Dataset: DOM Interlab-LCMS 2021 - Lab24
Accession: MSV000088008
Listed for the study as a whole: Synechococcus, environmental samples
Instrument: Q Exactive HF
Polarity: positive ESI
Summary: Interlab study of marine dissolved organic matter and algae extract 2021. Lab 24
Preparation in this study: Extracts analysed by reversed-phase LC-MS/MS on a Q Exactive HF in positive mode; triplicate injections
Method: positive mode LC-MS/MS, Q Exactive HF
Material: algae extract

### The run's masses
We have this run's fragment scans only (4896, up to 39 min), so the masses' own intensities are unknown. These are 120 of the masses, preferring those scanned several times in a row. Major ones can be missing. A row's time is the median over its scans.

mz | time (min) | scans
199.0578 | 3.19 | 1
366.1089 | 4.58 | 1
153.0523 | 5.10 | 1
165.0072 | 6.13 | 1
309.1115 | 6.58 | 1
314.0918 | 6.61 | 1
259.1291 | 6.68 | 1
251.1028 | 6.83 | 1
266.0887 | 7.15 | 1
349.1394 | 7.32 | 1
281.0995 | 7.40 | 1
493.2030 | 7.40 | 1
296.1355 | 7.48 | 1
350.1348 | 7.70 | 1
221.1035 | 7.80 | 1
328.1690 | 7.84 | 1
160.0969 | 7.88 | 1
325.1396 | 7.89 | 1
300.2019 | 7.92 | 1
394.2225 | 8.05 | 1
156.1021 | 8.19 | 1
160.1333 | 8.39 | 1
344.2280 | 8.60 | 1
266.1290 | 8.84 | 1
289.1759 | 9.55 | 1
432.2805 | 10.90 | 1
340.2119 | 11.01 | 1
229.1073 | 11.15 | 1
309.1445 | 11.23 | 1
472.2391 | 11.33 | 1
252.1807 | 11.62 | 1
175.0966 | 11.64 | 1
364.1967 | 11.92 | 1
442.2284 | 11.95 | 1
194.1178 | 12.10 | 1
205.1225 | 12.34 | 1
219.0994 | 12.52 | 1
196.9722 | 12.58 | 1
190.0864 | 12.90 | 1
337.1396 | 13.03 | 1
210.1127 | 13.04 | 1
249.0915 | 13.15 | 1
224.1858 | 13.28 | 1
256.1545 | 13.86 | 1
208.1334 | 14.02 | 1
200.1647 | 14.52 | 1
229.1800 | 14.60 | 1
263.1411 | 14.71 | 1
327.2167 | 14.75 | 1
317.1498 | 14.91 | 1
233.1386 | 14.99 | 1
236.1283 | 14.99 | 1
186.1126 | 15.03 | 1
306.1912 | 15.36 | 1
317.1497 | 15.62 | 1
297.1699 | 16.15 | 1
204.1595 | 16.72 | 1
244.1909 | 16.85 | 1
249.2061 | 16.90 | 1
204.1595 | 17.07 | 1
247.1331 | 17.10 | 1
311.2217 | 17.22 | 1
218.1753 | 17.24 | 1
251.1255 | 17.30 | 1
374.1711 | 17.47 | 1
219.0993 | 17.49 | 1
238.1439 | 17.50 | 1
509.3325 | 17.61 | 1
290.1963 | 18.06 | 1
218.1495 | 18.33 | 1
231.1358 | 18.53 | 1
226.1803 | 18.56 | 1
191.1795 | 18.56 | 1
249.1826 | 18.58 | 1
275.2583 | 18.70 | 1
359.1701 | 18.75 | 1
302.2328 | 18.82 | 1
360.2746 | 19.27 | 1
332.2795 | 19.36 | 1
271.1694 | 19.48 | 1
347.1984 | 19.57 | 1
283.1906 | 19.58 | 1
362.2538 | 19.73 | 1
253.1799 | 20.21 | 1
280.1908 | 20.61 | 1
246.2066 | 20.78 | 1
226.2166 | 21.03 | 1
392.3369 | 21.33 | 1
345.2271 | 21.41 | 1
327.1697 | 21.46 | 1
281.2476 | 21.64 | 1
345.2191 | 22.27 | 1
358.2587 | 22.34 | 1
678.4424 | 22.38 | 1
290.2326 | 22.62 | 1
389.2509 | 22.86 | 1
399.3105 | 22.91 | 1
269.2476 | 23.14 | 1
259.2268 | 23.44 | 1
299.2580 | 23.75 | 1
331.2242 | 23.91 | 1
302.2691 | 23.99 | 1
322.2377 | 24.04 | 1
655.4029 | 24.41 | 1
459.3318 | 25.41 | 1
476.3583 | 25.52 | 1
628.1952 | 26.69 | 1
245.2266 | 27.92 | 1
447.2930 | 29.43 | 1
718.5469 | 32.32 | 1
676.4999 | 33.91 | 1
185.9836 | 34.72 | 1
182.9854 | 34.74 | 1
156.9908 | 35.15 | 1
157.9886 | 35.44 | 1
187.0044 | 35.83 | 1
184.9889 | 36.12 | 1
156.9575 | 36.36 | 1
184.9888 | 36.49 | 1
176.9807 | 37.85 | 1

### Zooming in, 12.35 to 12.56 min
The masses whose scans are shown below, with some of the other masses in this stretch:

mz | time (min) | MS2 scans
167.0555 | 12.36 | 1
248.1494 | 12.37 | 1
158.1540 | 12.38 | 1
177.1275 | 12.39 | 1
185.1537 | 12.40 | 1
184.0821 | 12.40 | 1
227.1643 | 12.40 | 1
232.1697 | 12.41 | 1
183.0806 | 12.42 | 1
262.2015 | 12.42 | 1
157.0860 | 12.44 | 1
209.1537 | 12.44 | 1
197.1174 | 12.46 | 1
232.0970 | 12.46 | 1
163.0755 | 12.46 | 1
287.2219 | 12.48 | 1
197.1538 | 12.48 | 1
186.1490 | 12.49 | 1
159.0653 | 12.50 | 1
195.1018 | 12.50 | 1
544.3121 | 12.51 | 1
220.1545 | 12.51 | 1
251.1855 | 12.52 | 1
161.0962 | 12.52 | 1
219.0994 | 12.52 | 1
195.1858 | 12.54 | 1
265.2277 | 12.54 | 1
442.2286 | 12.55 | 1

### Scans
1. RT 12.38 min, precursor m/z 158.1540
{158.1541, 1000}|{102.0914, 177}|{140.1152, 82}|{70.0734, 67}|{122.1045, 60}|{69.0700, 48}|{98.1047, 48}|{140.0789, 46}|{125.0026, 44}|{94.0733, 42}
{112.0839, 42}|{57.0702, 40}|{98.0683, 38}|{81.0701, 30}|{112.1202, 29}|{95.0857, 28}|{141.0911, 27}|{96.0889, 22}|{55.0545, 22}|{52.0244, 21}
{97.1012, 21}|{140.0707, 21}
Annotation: C9H20NO+; most likely C9H19NO as [M+H]+. No structure assigned.

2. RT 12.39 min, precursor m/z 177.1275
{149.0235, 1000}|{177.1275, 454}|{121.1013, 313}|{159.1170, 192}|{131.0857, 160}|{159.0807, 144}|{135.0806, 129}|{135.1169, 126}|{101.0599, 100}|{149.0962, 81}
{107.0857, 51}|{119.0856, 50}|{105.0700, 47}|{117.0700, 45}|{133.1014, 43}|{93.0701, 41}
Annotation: Ion formula C12H17O+; adduct and structure open.

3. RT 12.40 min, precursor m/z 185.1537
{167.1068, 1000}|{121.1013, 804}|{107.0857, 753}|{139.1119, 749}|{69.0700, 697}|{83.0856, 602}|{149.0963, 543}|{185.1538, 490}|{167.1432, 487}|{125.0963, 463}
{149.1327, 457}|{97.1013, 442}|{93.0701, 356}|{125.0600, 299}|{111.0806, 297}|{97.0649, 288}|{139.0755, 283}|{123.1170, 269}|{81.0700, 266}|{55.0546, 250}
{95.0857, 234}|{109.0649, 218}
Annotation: Ion formula C11H21O2+; adduct and structure open. Estimated probability 1.00.
Peak assignments:
- 55.0546: C4H7+
- 69.0700: C5H9+
- 81.0700: C6H9+
- 83.0856: C6H11+
- 93.0701: C7H9+
- 95.0857: C7H11+ loss of C4H10O2
- 97.0649: C6H9O+ loss of C5H12O
- 97.1013: C7H13+ loss of C4H8O2
- 107.0857: C8H11+
- 111.0806: C7H11O+ loss of C4H10O
- 123.1170: C9H15+ loss of C2H6O2
- 125.0963: C8H13O+ loss of C3H8O
- 139.1119: C9H15O+ loss of C2H6O
- 149.1327: C11H17+ loss of 2 H2O
- 167.1432: C11H19O+ loss of H2O
- 185.1538: C11H21O2+ (precursor)

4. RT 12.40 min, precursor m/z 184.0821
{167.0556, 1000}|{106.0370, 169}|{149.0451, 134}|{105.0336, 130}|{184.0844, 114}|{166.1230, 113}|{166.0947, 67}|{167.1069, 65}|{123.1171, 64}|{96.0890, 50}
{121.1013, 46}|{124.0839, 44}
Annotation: Reads as siloxane background ion. Estimated probability 0.95.

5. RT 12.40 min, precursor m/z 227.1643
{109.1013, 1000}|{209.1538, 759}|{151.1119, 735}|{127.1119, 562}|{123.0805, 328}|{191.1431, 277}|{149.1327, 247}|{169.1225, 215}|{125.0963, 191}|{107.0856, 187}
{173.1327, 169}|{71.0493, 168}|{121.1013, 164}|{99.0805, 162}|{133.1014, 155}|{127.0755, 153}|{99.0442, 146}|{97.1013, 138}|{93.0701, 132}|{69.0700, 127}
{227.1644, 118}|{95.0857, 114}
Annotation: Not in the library, but it fragments like 7-methylidene-10-oxo-4-propan-2-ylundec-5-enoic acid (C=C(C=CC(CCC(=O)O)C(C)C)CCC(C)=O) offset by -26.0157 = -C2H2. Formula C13H22O3, [M+H]+. The link is tentative.
Peak assignments:
- 69.0700: C5H9+
- 71.0493: C4H7O+
- 93.0701: C7H9+
- 95.0857: C7H11+
- 99.0442: C5H7O2+
- 107.0856: C8H11+
- 109.1013: C8H13+
- 123.0805: C8H11O+
- 127.0755: C7H11O2+
- 127.1119: C8H15O+
- 133.1014: C10H13+
- 149.1327: C11H17+ loss of C2H6O3
- 151.1119: C10H15O+ loss of C3H8O2
- 169.1225: C10H17O2+ loss of C3H6O
- 173.1327: C13H17+ loss of 3 H2O
- 191.1431: C13H19O+ loss of 2 H2O
- 209.1538: C13H21O2+ loss of H2O
- 227.1644: C13H23O3+ (precursor)

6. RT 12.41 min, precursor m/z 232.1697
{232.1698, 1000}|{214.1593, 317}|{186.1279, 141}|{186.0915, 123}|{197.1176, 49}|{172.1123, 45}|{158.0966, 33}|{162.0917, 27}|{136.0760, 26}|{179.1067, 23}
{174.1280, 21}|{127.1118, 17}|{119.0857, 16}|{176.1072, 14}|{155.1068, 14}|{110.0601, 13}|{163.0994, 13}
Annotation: C15H22NO+; most likely C15H21NO as [M+H]+. No structure assigned. Estimated probability 0.88.
Peak assignments:
- 110.0601: C6H8NO+
- 119.0857: C9H11+
- 127.1118: C8H15O+
- 136.0760: C8H10NO+ loss of C7H12
- 158.0966: C11H12N+ loss of C4H10O
- 162.0917: C10H12NO+ loss of C5H10
- 172.1123: C12H14N+ loss of C3H8O
- 174.1280: C12H16N+ loss of C3H6O
- 176.1072: C11H14NO+ loss of C4H8
- 186.1279: C13H16N+ loss of C2H6O
- 214.1593: C15H20N+ loss of H2O
- 232.1698: C15H22NO+ (precursor)

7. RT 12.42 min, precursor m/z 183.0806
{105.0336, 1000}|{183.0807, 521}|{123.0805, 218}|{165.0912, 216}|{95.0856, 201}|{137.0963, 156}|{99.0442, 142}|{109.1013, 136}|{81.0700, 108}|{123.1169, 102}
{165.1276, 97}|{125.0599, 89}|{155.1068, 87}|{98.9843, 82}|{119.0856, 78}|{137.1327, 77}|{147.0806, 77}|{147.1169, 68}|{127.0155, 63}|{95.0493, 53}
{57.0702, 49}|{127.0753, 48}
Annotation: [M+H]+ of C13H10O; a weak lead is Benzophenone, O=C(c1ccccc1)c1ccccc1 or something close to it.

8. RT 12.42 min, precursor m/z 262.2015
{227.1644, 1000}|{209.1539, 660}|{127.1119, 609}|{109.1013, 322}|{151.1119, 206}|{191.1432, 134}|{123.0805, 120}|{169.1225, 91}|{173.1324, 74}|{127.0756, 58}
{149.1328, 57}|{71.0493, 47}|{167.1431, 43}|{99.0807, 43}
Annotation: C13H28NO4+; most likely C13H24O4 as [M+NH4]+. No structure assigned. Estimated probability 0.98.
Structure candidates for C13H24O4 [M+NH4]+, most likely first:
- CC(=O)CCC(O)C1(C)CCC(C(C)(C)O)O1: 11%
- something else: 89%
Peak assignments:
- 71.0493: C4H7O+
- 99.0807: C6H11O+
- 109.1013: C8H13+
- 123.0805: C8H11O+
- 127.0756: C7H11O2+
- 127.1119: C8H15O+
- 149.1328: C11H17+
- 151.1119: C10H15O+
- 167.1431: C11H19O+
- 169.1225: C10H17O2+
- 173.1324: C13H17+
- 191.1432: C13H19O+
- 209.1539: C13H21O2+ loss of 2 H2O + NH3
- 227.1644: C13H23O3+ loss of H2O + NH3

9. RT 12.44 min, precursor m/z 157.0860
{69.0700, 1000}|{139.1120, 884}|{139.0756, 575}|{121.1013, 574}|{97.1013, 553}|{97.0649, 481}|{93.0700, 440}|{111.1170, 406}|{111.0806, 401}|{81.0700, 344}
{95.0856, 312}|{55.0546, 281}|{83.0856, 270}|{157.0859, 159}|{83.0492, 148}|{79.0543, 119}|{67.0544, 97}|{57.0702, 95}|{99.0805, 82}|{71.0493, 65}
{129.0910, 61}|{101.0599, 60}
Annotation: C8H13O3+; most likely C8H12O3 as [M+H]+. No structure assigned. Estimated probability 0.76.
Peak assignments:
- 55.0546: C4H7+
- 57.0702: C4H9+
- 67.0544: C5H7+ loss of C3H6O3
- 69.0700: C5H9+ loss of C3H4O3
- 71.0493: C4H7O+ loss of C4H6O2
- 79.0543: C6H7+ loss of C2H6O3
- 81.0700: C6H9+ loss of C2H4O3
- 83.0492: C5H7O+ loss of C3H6O2
- 83.0856: C6H11+ loss of C2H2O3
- 93.0700: C7H9+ loss of CH2O2 + H2O
- 95.0856: C7H11+ loss of CH2O3
- 97.0649: C6H9O+ loss of C2H4O2
- 99.0805: C6H11O+ loss of C2H2O2
- 101.0599: C5H9O2+ loss of C3H4O
- 111.0806: C7H11O+ loss of CH2O2
- 129.0910: C7H13O2+ loss of CO
- 139.0756: C8H11O2+ loss of H2O
- 157.0859: C8H13O3+ (precursor)

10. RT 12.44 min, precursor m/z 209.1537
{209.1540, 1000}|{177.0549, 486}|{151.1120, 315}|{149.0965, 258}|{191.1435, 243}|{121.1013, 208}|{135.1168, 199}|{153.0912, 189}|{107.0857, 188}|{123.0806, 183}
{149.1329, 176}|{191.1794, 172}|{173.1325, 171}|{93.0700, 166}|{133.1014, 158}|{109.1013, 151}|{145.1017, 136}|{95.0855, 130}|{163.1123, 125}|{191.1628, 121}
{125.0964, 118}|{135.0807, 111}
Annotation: Ion formula C13H21O2+; adduct and structure open. Estimated probability 1.00.
Peak assignments:
- 93.0700: C7H9+
- 95.0855: C7H11+
- 107.0857: C8H11+
- 109.1013: C8H13+
- 123.0806: C8H11O+ loss of C5H10O
- 125.0964: C8H13O+ loss of C5H8O
- 133.1014: C10H13+ loss of C3H8O2
- 135.0807: C9H11O+ loss of C4H10O
- 135.1168: C10H15+ loss of C3H6O2
- 145.1017: C11H13+
- 149.0965: C10H13O+ loss of C3H8O
- 149.1329: C11H17+ loss of C2H4O2
- 151.1120: C10H15O+ loss of C3H6O
- 153.0912: C9H13O2+ loss of C4H8
- 163.1123: C11H15O+ loss of C2H6O
- 173.1325: C13H17+ loss of 2 H2O
- 191.1435: C13H19O+ loss of H2O
- 209.1540: C13H21O2+ (precursor)

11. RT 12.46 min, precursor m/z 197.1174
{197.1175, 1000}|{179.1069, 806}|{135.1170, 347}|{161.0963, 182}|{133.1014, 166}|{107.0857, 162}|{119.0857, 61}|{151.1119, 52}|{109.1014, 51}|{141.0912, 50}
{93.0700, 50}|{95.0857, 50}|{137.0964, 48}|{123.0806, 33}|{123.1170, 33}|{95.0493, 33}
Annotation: C11H16O3, seen as [M+H]+. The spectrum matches Loliolide, CC12CC(O)CC(C)(C)C1=CC(=O)O2 (MSI level 2).
Peak assignments:
- 93.0700: C7H9+
- 95.0493: C6H7O+
- 95.0857: C7H11+
- 107.0857: C8H11+ loss of C3H6O3
- 109.1014: C8H13+ loss of C3H4O3
- 119.0857: C9H11+ loss of C2H6O3
- 123.0806: C8H11O+ loss of C3H6O2
- 123.1170: C9H15+ loss of C2H2O3
- 133.1014: C10H13+ loss of CH2O2 + H2O
- 135.1170: C10H15+ loss of CH2O3
- 137.0964: C9H13O+ loss of C2H4O2
- 151.1119: C10H15O+ loss of CH2O2
- 161.0963: C11H13O+ loss of 2 H2O
- 179.1069: C11H15O2+ loss of H2O
- 197.1175: C11H17O3+ (precursor)

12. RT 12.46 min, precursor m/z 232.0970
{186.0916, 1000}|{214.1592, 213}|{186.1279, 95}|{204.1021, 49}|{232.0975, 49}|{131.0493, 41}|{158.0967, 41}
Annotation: Ion formula C13H14NO3+; adduct and structure open. Estimated probability 0.99. Likely class: Carboxylic acids and derivatives.
Structure candidates for C13H13NO3 [M+H]+, most likely first:
- 2-(furan-2-ylamino)-3-phenylpropanoic acid, O=C(O)C(Cc1ccccc1)Nc1ccco1: 8%
- O=C(O)C(Cc1ccccc1)N1CC=CC1=O (in silico): 4%
- something else: 88%
Peak assignments:
- 131.0493: C9H7O+
- 158.0967: C11H12N+ loss of C2H2O3
- 186.0916: C12H12NO+ loss of CH2O2
- 204.1021: C12H14NO2+ loss of CO
- 232.0975: C13H14NO3+ (precursor)

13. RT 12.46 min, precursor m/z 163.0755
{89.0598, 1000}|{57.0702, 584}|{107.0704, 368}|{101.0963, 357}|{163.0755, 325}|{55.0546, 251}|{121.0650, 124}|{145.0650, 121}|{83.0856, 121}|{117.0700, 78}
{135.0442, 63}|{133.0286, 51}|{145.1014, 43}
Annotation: Ion formula C10H11O2+; adduct and structure open.

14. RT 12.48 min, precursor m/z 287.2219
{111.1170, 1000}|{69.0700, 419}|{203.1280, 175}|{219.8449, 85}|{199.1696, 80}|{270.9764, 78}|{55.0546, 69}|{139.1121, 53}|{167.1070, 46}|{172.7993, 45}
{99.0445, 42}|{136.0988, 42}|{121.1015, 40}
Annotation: Likely 2,2,4-Trimethyl-1,3-pentadienol diisobutyrate, CC(C)C(=O)OCC(C)(C)C(OC(=O)C(C)C)C(C)C or a close isomer (C16H30O4, [M+H]+). Estimated probability 0.71. Likely class: Carboxylic acids and derivatives.
Structure candidates for C16H30O4 [M+H]+, most likely first:
- 2,2,4-Trimethyl-1,3-pentadienol diisobutyrate, CC(C)C(=O)OCC(C)(C)C(OC(=O)C(C)C)C(C)C: 44%
- something else: 56%
Peak assignments:
- 55.0546: C4H7+
- 69.0700: C5H9+
- 99.0445: C5H7O2+
- 111.1170: C8H15+
- 139.1121: C9H15O+
- 199.1696: C12H23O2+ loss of C4H8O2
- 203.1280: C10H19O4+ loss of C6H12

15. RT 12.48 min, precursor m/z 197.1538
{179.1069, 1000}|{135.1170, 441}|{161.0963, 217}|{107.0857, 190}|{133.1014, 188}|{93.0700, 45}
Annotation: Ion formula C12H21O2+; adduct and structure open.

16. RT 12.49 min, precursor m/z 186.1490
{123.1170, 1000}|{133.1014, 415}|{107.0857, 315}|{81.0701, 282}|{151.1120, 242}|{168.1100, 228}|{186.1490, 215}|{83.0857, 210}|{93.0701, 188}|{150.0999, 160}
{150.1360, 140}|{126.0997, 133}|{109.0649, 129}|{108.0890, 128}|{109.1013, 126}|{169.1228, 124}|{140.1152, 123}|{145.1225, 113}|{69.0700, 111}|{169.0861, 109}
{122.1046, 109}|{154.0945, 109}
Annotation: C10H20NO2+; most likely C10H16O2 as [M+NH4]+. No structure assigned. Estimated probability 0.96.
Peak assignments:
- 69.0700: C5H9+
- 81.0701: C6H9+
- 83.0857: C6H11+
- 93.0701: C7H9+
- 107.0857: C8H11+
- 109.0649: C7H9O+
- 109.1013: C8H13+ loss of C2H7NO2
- 123.1170: C9H15+ loss of CH5NO2
- 133.1014: C10H13+ loss of 2 H2O + NH3
- 145.1225: C8H17O2+ loss of C2H3N
- 151.1120: C10H15O+ loss of H2O + NH3
- 169.1228: C10H17O2+ loss of NH3
- 186.1490: C10H20NO2+ (precursor)

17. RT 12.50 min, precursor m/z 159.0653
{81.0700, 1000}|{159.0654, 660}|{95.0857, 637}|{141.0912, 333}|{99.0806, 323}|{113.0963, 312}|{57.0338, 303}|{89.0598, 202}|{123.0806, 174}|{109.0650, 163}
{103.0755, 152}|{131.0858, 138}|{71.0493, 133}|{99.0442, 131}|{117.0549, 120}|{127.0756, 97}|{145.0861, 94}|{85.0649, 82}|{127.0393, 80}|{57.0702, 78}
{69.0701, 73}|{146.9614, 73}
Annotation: C7H11O4+; most likely C7H10O4 as [M+H]+. No structure assigned. Estimated probability 0.83.
Peak assignments:
- 57.0338: C3H5O+
- 57.0702: C4H9+
- 69.0701: C5H9+ loss of C2H2O4
- 71.0493: C4H7O+ loss of C3H4O3
- 81.0700: C6H9+ loss of CH2O4
- 85.0649: C5H9O+ loss of C2H2O3
- 89.0598: C4H9O2+ loss of C3H2O2
- 99.0442: C5H7O2+ loss of C2H4O2
- 103.0755: C5H11O2+ loss of C2O2
- 117.0549: C5H9O3+ loss of C2H2O
- 127.0393: C6H7O3+ loss of CH4O
- 159.0654: C7H11O4+ (precursor)

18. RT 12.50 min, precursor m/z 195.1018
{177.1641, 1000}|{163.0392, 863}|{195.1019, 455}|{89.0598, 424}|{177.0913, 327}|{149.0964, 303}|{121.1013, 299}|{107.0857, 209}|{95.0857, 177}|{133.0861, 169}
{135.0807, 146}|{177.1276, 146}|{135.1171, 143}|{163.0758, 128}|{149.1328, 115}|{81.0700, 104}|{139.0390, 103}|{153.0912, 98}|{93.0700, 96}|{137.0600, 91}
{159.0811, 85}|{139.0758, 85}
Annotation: Ion formula C11H15O3+; adduct and structure open. Estimated probability 1.00.
Peak assignments:
- 81.0700: C6H9+
- 93.0700: C7H9+
- 95.0857: C7H11+
- 107.0857: C8H11+ loss of C3H4O3
- 135.0807: C9H11O+ loss of C2H4O2
- 137.0600: C8H9O2+ loss of C3H6O
- 139.0390: C7H7O3+ loss of C4H8
- 139.0758: C8H11O2+ loss of C3H4O
- 149.0964: C10H13O+ loss of CH2O2
- 153.0912: C9H13O2+ loss of C2H2O
- 159.0811: C11H11O+ loss of 2 H2O
- 163.0758: C10H11O2+ loss of CH4O
- 177.0913: C11H13O2+ loss of H2O
- 195.1019: C11H15O3+ (precursor)

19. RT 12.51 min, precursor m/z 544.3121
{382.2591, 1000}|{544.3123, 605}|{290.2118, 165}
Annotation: Ion formula probably C27H46NO10+. Estimated probability 0.68.
Peak assignments:
- 290.2118: C18H28NO2+
- 382.2591: C21H36NO5+
- 544.3123: C27H46NO10+ (precursor)

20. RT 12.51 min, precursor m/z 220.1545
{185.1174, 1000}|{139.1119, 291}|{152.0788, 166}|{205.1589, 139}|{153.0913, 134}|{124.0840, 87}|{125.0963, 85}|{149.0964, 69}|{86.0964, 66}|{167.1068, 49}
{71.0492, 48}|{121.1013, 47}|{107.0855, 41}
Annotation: C10H22NO4+; most likely C10H18O4 as [M+NH4]+. No structure assigned. Estimated probability 0.99.
Peak assignments:
- 71.0492: C4H7O+
- 107.0855: C8H11+
- 125.0963: C8H13O+
- 139.1119: C9H15O+
- 149.0964: C10H13O+
- 153.0913: C9H13O2+
- 167.1068: C10H15O2+ loss of 2 H2O + NH3
- 185.1174: C10H17O3+ loss of H2O + NH3

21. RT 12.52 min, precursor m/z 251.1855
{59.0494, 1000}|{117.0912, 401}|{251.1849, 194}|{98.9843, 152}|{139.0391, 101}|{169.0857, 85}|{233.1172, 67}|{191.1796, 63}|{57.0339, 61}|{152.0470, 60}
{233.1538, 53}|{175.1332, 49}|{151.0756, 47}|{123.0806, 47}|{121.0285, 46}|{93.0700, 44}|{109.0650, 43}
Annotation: C12H27O5+; most likely C12H26O5 as [M+H]+. No structure assigned. Estimated probability 0.94. Likely class: Organooxygen compounds.
Structure candidates for C12H26O5 [M+H]+, most likely first:
- Tetrapropylene glycol, CC(O)COC(C)COC(C)COC(C)CO: 29%
- CC(O)COC(C)COCC(C)OCC(C)O: 8%
- CC(O)COCC(C)OC(C)COCC(C)O: 3%
- something else: 60%
Peak assignments:
- 57.0339: C3H5O+
- 59.0494: C3H7O+
- 93.0700: C7H9+
- 109.0650: C7H9O+
- 117.0912: C6H13O2+
- 123.0806: C8H11O+
- 175.1332: C9H19O3+ loss of C3H8O2
- 251.1849: C12H27O5+ (precursor)

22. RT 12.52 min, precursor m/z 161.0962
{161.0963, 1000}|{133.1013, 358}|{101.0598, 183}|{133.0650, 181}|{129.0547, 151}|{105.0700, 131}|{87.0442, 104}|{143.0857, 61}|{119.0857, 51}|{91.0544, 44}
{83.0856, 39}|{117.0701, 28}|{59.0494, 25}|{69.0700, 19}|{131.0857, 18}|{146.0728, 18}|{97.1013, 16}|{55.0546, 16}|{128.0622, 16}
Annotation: Ion formula C11H13O+; adduct and structure open. May be an in-source fragment. Estimated probability 0.99.
Peak assignments:
- 55.0546: C4H7+
- 59.0494: C3H7O+
- 69.0700: C5H9+ loss of C6H4O
- 91.0544: C7H7+ loss of C4H6O
- 105.0700: C8H9+ loss of C3H4O
- 117.0701: C9H9+ loss of C2H4O
- 119.0857: C9H11+ loss of C2H2O
- 131.0857: C10H11+ loss of CH2O
- 133.0650: C9H9O+ loss of C2H4
- 133.1013: C10H13+ loss of CO
- 143.0857: C11H11+ loss of H2O
- 161.0963: C11H13O+ (precursor)

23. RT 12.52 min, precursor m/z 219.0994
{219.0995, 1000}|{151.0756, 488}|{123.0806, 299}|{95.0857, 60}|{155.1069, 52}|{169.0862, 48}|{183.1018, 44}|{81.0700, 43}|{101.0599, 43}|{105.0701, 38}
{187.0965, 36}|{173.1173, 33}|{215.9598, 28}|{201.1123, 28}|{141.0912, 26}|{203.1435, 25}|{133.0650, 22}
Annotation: C11H16NaO3+; most likely C11H16O3 as [M+Na]+. No structure assigned. This ion alone may not settle the call. Estimated probability 0.71.
Peak assignments:
- 81.0700: C6H9+
- 95.0857: C7H11+
- 101.0599: C5H9O2+
- 105.0701: C8H9+
- 123.0806: C8H11O+ loss of C3H5NaO2
- 133.0650: C9H9O+
- 141.0912: C8H13O2+ loss of C3H3NaO
- 151.0756: C9H11O2+ loss of C2H5NaO
- 155.1069: C9H15O2+ loss of C2HNaO
- 169.0862: C9H13O3+ loss of C2H3Na
- 183.1018: C10H15O3+ loss of CHNa
- 219.0995: C11H16NaO3+ (precursor)

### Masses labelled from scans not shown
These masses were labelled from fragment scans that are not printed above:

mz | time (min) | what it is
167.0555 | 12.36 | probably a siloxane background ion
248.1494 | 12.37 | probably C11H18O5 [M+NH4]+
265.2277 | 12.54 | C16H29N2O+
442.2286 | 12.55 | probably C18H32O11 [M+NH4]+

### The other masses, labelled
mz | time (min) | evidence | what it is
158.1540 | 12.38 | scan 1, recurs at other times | probably C9H19NO [M+H]+ (perhaps background, or a peak's tail)
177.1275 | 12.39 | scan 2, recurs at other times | probably C12H17O+ (perhaps background, or a peak's tail)
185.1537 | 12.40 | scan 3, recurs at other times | C11H21O2+ (perhaps background, or a peak's tail)
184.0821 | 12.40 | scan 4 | probably a siloxane background ion
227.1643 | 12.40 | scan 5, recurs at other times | probably C13H22O3 [M+H]+ (perhaps background, or a peak's tail)
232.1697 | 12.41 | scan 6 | probably C15H21NO [M+H]+
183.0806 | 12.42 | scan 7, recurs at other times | tentatively Benzophenone or an isomer, C13H10O [M+H]+, usually a lab contaminant (perhaps background, or a peak's tail)
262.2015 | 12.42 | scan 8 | probably C13H24O4 [M+NH4]+
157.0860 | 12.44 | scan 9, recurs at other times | probably C8H12O3 [M+H]+ (perhaps background, or a peak's tail)
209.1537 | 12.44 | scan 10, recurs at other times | C13H21O2+ (perhaps background, or a peak's tail)
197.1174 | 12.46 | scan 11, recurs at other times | putatively Loliolide, C11H16O3 [M+H]+ (perhaps background, or a peak's tail)
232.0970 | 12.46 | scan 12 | C13H14NO3+
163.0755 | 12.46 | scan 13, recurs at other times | probably C10H11O2+ (perhaps background, or a peak's tail)
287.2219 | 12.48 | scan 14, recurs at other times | likely 2,2,4-Trimethyl-1,3-pentadienol diisobutyrate or an isomer, C16H30O4 [M+H]+, usually a lab contaminant (perhaps background, or a peak's tail)
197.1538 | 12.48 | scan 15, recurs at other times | probably C12H21O2+ (perhaps background, or a peak's tail)
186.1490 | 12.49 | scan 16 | probably C10H16O2 [M+NH4]+
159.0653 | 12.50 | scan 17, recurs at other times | probably C7H10O4 [M+H]+ (perhaps background, or a peak's tail)
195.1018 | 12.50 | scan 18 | C11H15O3+
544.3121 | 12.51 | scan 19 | tentatively C27H46NO10+
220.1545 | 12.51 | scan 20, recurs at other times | probably C10H18O4 [M+NH4]+ (perhaps background, or a peak's tail)
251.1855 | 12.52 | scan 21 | probably C12H26O5 [M+H]+
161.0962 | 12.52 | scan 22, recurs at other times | C11H13O+ (perhaps background, or a peak's tail)
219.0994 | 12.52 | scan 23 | probably C11H16O3 [M+Na]+
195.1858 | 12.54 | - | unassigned